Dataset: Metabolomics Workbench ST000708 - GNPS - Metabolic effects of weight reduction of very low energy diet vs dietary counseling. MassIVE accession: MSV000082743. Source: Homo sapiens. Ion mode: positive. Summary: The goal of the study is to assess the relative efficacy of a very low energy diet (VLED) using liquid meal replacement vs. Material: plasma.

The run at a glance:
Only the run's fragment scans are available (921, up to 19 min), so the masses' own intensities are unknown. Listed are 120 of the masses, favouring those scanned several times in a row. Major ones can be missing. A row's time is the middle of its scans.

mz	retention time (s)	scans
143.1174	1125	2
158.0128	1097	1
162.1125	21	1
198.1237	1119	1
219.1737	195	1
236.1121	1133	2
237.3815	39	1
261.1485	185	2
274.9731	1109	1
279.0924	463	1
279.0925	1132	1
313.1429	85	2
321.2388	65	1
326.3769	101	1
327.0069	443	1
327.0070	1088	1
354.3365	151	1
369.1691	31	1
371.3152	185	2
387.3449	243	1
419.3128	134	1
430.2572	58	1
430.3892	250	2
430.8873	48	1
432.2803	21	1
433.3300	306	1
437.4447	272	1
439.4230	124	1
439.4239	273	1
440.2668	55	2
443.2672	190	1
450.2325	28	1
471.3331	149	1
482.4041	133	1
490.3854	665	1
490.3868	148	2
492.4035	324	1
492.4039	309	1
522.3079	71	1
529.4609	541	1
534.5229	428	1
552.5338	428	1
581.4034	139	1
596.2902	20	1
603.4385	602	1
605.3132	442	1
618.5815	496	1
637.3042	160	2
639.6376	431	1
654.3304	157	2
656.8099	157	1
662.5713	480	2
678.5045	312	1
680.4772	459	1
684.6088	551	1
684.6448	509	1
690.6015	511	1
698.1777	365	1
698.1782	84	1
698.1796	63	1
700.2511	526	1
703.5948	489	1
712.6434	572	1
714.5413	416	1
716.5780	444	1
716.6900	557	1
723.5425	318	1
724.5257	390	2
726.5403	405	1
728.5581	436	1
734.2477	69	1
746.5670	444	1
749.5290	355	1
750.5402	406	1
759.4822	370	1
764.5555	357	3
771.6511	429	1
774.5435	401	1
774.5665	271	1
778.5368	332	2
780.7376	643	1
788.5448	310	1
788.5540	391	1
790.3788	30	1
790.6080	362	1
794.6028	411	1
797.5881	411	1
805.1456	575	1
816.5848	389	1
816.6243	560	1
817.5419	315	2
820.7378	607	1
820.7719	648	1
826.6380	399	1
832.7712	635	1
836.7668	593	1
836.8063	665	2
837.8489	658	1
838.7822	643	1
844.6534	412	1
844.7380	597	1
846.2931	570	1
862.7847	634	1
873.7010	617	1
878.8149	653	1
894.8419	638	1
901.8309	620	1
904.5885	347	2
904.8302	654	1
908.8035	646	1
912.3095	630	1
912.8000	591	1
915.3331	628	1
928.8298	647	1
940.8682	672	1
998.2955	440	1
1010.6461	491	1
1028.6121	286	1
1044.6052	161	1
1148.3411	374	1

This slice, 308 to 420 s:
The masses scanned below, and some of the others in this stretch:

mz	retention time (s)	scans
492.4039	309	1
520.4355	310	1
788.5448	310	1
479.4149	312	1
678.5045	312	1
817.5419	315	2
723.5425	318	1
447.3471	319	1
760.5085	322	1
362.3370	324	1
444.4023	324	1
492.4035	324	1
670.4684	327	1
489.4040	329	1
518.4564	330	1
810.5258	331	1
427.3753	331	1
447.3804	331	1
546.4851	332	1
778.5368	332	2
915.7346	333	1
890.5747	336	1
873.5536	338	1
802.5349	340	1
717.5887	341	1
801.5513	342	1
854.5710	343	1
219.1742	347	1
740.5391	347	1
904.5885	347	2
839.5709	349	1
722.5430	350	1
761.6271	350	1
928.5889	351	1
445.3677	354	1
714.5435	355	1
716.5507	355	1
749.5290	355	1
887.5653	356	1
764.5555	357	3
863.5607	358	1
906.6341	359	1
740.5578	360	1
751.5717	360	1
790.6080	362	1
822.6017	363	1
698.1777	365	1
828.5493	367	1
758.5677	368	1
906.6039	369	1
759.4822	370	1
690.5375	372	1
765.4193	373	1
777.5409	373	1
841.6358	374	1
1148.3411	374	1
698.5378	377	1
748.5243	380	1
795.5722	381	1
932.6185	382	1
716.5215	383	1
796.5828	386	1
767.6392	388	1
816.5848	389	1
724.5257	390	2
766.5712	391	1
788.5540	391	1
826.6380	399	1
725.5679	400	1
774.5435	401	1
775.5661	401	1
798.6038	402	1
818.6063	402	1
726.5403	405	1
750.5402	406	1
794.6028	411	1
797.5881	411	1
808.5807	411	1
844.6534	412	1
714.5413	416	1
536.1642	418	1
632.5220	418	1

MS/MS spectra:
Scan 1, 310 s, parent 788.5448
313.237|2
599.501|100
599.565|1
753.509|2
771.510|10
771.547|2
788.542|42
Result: phosphatidylglycerol (or its isomer BMP); PG 36:4; C42H75O10P; [M+NH4]+.
Peak assignments: 599.501 C39H67O4+; 788.542 precursor

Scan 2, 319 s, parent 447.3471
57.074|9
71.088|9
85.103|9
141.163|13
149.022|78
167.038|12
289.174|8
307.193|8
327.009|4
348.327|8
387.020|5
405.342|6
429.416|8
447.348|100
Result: Ion C28H47O4+, likely [M+H]+ of C28H46O4; structure open.
Peak assignments: 141.163 C10H21+; 149.022 C8H5O3+; 447.348 precursor

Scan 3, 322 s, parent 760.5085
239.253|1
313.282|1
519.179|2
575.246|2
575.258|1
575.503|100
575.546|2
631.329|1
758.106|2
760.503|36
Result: Fragments are those of a phosphatidylserine. Mass fits PS 34:2, C40H74NO10P, as [M+H]+.
Peak assignments: 575.503 C37H67O4+; 760.503 precursor

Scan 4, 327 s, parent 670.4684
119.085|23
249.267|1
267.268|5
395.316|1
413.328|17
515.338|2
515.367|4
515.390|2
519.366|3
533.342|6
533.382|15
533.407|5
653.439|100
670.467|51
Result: Ion C40H64NO7+, likely [M+NH4]+ of C40H60O7; structure open.
Peak assignments: 119.085 C9H11+; 267.268 C18H35O+; 533.382 C32H53O6+; 653.439 C40H61O7+ (loss of NH3); 670.467 precursor

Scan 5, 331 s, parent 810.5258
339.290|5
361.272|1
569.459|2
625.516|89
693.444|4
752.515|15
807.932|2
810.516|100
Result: PS 38:5, C44H76NO10P, [M+H]+; phosphatidylserine by its class-specific fragments. Sum composition; the individual chains are not resolved.
Peak assignments: 339.290 C21H39O3+

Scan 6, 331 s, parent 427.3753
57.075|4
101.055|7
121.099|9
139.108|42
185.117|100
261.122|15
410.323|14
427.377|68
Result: Ion C26H51O4+, likely [M+H]+ of C26H50O4; structure open. This scan alone may not settle the call.
Peak assignments: 185.117 C10H17O3+; 427.377 precursor
Possible structures for C26H50O4 [M+H]+ (probability): bis (2ethylhexyl) sebacate, CCCCC(CC)COC(=O)CCCCCCCCC(=O)OCC(CC)CCCC: 6%; Dioctyl sebacate, CCCCCCCCOC(=O)CCCCCCCCC(=O)OCCCCCCCC: 5%; not listed: 89%

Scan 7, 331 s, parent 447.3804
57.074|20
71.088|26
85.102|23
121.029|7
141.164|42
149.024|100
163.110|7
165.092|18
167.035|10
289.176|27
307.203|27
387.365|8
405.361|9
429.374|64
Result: By mass alone: 141.164 C10H21+.

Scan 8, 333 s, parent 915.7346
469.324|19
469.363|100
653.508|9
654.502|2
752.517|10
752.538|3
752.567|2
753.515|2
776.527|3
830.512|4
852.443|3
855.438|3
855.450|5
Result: Tentative composition C58H100NaO6+. This scan alone may not settle the call.
Peak assignments: 469.363 C29H50NaO3+; 653.508 C40H70NaO5+

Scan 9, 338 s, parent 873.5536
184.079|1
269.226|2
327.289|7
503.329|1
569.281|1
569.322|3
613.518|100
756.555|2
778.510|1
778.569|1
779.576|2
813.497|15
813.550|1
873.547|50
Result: Ion C46H82O13P+, likely [M+H]+ of C46H81O13P; structure open.
Peak assignments: 327.289 C20H39O3+; 613.518 C40H69O4+; 873.547 precursor

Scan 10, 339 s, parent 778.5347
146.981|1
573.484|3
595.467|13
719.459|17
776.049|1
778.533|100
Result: Tentative composition C42H78NNaO8P+.
Peak assignments: 146.981 C2H5NaO4P+; 719.459 C39H69NaO8P+ (loss of C3H9N); 778.533 precursor

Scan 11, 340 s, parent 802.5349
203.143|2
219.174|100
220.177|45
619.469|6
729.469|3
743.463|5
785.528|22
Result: Ion C44H78NNaO8P+, likely [M+Na]+ of C44H78NO8P; structure open. Likely class: Glycerophospholipids.
Peak assignments: 219.174 C15H23O+; 743.463 C41H69NaO8P+ (loss of C3H9N); 785.528 C44H77NNaO7P+•

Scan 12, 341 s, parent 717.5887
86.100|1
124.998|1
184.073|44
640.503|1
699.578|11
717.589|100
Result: [M+H]+ of SM 35:1;O2, C40H81N2O6P (rule-based lipid annotation).
Peak assignments: 184.073 C5H15NO4P+; 699.578 C40H80N2O5P+ (loss of H2O); 717.589 precursor

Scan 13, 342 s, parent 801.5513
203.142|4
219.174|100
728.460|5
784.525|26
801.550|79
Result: Tentatively Irganox 3114, CC(C)(C)c1cc(Cn2c(=O)n(Cc3cc(C(C)(C)C)c(O)c(C(C)(C)C)c3)c(=O)n(Cc3cc(C(C)(C)C)c(O)c(C(C)(C)C)c3)c2=O)cc(C(C)(C)C)c1O (C48H69N3O6, [M+NH4]+).
Peak assignments: 203.142 C14H19O+; 219.174 C15H23O+; 728.460 C44H62N3O6+ (loss of C4H11N); 784.525 C48H70N3O6+ (loss of NH3); 801.550 precursor
Possible structures for C48H69N3O6 [M+NH4]+ (probability): Irganox 3114, CC(C)(C)c1cc(Cn2c(=O)n(Cc3cc(C(C)(C)C)c(O)c(C(C)(C)C)c3)c(=O)n(Cc3cc(C(C)(C)C)c(O)c(C(C)(C)C)c3)c2=O)cc(C(C)(C)C)c1O: 66%; not listed: 34%

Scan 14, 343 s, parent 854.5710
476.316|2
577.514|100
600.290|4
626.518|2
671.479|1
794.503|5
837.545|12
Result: [M+NH4]+ of PI 34:1, C43H81O13P (rule-based lipid annotation).
Peak assignments: 837.545 C43H82O13P+ (loss of NH3)

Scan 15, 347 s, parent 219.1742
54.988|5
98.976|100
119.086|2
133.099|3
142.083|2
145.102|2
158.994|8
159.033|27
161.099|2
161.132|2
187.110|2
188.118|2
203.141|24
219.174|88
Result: The ion is C15H23O+. This scan alone may not settle the call. Some main peaks are unassigned, so the spectrum may be mixed.

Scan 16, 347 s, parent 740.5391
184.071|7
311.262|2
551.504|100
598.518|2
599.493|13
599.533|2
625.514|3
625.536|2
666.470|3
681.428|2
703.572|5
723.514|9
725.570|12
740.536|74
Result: phosphatidylglycerol (or its isomer BMP); PG 32:0; C38H75O10P; [M+NH4]+.
Peak assignments: 551.504 C35H67O4+; 723.514 C38H76O10P+ (loss of NH3); 740.536 precursor

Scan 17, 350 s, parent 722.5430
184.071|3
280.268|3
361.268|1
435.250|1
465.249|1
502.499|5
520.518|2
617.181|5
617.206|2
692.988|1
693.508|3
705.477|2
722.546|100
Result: Tentative composition C40H78NNaO6P+. Another ion of the same compound would help confirm this.

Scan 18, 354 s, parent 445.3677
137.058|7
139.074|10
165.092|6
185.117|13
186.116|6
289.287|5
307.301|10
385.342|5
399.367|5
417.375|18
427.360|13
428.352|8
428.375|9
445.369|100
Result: Ion C29H49O3+, likely [M+H]+ of C29H48O3; structure open.

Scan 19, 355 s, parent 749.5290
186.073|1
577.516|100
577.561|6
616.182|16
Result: Ion C40H78O10P+, likely [M+H]+ of C40H77O10P; structure open.
Peak assignments: 577.516 C37H69O4+

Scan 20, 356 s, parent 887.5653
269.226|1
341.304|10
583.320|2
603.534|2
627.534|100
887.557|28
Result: A weak lead: PI 38:4, C47H83O13P, [M+H]+.
Peak assignments: 341.304 C21H41O3+; 627.534 C41H71O4+; 887.557 precursor

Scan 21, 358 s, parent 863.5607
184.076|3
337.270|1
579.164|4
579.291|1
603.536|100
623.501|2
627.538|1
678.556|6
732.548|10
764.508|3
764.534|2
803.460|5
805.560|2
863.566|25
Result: Ion C45H84O13P+, likely [M+H]+ of C45H83O13P; structure open. This scan alone may not settle the call.
Peak assignments: 603.536 C39H71O4+; 863.566 precursor

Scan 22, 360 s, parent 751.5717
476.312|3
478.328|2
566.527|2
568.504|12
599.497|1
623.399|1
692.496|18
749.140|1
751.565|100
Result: Tentative formulas, best first: C41H81N2NaO6P+ 0.23.

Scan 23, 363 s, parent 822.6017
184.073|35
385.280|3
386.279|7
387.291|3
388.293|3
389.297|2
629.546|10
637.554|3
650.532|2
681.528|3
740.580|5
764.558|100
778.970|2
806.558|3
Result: Tentative composition C47H85NO8P+.
Peak assignments: 184.073 C5H15NO4P+; 629.546 C41H73O4+; 764.558 C44H79NO7P+ (loss of C3H6O)

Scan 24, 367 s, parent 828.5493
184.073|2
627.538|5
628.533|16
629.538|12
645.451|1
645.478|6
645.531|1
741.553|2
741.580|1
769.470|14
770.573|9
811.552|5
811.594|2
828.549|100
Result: Ion C46H80NNaO8P+, likely [M+Na]+ of C46H80NO8P; structure open.
Peak assignments: 811.552 C46H79NNaO7P+•; 828.549 precursor

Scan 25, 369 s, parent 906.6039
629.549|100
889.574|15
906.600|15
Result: A weak lead: PI 38:3, C47H85O13P, [M+NH4]+.
Peak assignments: 629.549 C41H73O4+; 906.600 precursor

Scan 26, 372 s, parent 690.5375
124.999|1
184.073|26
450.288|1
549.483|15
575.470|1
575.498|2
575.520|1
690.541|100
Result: A weak lead: PC O-30:1, C38H76NO7P, [M+H]+. This scan alone may not settle the call.
Peak assignments: 184.073 C5H15NO4P+; 690.541 precursor

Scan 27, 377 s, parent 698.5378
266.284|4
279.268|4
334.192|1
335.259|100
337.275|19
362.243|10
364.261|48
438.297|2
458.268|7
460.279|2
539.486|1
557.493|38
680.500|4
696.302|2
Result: Tentative formulas, best first: C43H72NO6+ 0.12.

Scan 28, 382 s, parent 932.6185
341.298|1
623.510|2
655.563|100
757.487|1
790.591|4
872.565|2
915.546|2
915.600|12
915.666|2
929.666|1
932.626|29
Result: [M+NH4]+ of PI 40:4, C49H87O13P (rule-based lipid annotation).
Peak assignments: 655.563 C43H75O4+; 915.600 C49H88O13P+ (loss of NH3); 932.626 precursor

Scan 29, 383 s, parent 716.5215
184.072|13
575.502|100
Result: The ion is C39H75NO8P+. Likely class: Glycerophospholipids.
Peak assignments: 184.072 C5H15NO4P+; 575.502 C37H67O4+

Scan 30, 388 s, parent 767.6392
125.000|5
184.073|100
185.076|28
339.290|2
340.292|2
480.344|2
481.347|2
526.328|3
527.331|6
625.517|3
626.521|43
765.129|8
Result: Likely the lipid SM 40:2;O2 (C45H89N2O6P, [M+H-H2O]+).
Peak assignments: 125.000 C2H6O4P+; 184.073 C5H15NO4P+

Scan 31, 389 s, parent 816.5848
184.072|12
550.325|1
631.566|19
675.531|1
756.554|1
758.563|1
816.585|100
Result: Level 3: PC O-40:8 | C48H82NO7P | [M+H]+.
Peak assignments: 184.072 C5H15NO4P+; 631.566 C41H75O4+; 816.585 precursor

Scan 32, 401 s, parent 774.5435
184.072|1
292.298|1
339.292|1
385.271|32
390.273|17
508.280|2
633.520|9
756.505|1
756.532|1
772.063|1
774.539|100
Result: The ion is C45H77NO7P+.
Peak assignments: 508.280 C27H43NO6P+; 774.539 precursor

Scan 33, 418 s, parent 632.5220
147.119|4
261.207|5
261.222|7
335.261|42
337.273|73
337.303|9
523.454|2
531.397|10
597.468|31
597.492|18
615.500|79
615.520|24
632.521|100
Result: The ion is C39H70NO5+. Likely class: Glycerolipids.
Peak assignments: 261.207 C14H29O4+; 261.222 C18H29O+; 335.261 C24H33N+•; 337.273 C21H37O3+; 615.500 C39H67O5+ (loss of NH3); 615.520 C39H69NO4+•; 632.521 precursor

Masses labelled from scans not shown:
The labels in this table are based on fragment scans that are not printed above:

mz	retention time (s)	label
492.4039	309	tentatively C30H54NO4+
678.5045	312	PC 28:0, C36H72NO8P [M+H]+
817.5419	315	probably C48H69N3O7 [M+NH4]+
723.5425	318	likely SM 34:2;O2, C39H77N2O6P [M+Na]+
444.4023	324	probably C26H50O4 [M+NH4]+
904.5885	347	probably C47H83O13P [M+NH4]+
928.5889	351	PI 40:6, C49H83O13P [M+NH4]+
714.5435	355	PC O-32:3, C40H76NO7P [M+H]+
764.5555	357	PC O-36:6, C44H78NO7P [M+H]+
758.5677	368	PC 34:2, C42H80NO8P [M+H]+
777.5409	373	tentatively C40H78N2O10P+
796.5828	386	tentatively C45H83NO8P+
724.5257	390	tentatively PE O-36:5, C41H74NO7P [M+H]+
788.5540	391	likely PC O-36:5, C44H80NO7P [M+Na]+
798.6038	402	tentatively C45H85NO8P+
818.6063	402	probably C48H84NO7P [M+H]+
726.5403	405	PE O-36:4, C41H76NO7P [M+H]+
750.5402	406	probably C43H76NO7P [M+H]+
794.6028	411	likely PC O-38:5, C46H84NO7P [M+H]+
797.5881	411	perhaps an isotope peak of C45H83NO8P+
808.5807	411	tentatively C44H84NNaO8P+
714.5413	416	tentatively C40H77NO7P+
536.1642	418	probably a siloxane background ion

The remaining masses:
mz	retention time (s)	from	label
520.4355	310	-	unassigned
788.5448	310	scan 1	PG 36:4 or its isomer BMP, C42H75O10P [M+NH4]+
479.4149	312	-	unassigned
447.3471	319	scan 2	probably C28H46O4 [M+H]+
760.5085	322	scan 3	PS 34:2, C40H74NO10P [M+H]+
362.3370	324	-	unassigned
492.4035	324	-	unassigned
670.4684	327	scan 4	probably C40H60O7 [M+NH4]+
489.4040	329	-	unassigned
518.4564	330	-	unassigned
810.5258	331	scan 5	PS 38:5, C44H76NO10P [M+H]+
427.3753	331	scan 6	probably C26H50O4 [M+H]+
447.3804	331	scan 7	unassigned
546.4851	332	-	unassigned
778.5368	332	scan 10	tentatively C42H78NNaO8P+
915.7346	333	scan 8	tentatively C58H100NaO6+
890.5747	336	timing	probably [M+NH4]+ of the molecule that gives 873.5536 (C46H81O13P)
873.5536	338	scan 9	probably C46H81O13P [M+H]+
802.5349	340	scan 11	probably C44H78NO8P [M+Na]+
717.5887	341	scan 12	SM 35:1;O2, C40H81N2O6P [M+H]+
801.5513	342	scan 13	tentatively Irganox 3114, C48H69N3O6 [M+NH4]+, usually a lab contaminant
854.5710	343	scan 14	PI 34:1, C43H81O13P [M+NH4]+
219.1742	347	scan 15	probably C15H23O+ (the spectrum may be mixed)
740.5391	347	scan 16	PG 32:0 or its isomer BMP, C38H75O10P [M+NH4]+
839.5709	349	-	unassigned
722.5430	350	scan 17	tentatively C40H78NNaO6P+
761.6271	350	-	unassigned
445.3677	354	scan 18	probably C29H48O3 [M+H]+
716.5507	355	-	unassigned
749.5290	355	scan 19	probably C40H77O10P [M+H]+
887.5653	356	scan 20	tentatively PI 38:4, C47H83O13P [M+H]+
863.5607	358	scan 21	probably C45H83O13P [M+H]+
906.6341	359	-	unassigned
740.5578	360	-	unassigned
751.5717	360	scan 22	unassigned
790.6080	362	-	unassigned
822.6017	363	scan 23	tentatively C47H85NO8P+
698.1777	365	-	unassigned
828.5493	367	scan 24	probably C46H80NO8P [M+Na]+
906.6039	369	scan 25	tentatively PI 38:3, C47H85O13P [M+NH4]+
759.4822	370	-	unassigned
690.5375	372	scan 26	tentatively PC O-30:1, C38H76NO7P [M+H]+
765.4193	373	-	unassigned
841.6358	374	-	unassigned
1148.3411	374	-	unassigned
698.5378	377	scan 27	unassigned
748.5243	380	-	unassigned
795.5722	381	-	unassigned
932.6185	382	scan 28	PI 40:4, C49H87O13P [M+NH4]+
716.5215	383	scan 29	C39H75NO8P+
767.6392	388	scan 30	likely SM 40:2;O2, C45H89N2O6P [M+H-H2O]+
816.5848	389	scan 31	PC O-40:8, C48H82NO7P [M+H]+
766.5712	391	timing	probably [M+H]+ of the molecule that gives 788.5540 (likely PC O-36:5)
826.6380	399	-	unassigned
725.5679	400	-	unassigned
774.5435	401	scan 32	C45H77NO7P+
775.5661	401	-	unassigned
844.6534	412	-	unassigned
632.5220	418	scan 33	C39H70NO5+

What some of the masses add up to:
- At 338 s, 2 masses probably come from one molecule, C46H81O13P: 873.5536 [M+H]+ and 890.5747 [M+NH4]+.
- At 391 s, 2 masses probably come from one molecule, likely PC O-36:5 (C44H80NO7P): 788.5540 [M+Na]+ and 766.5712 [M+H]+.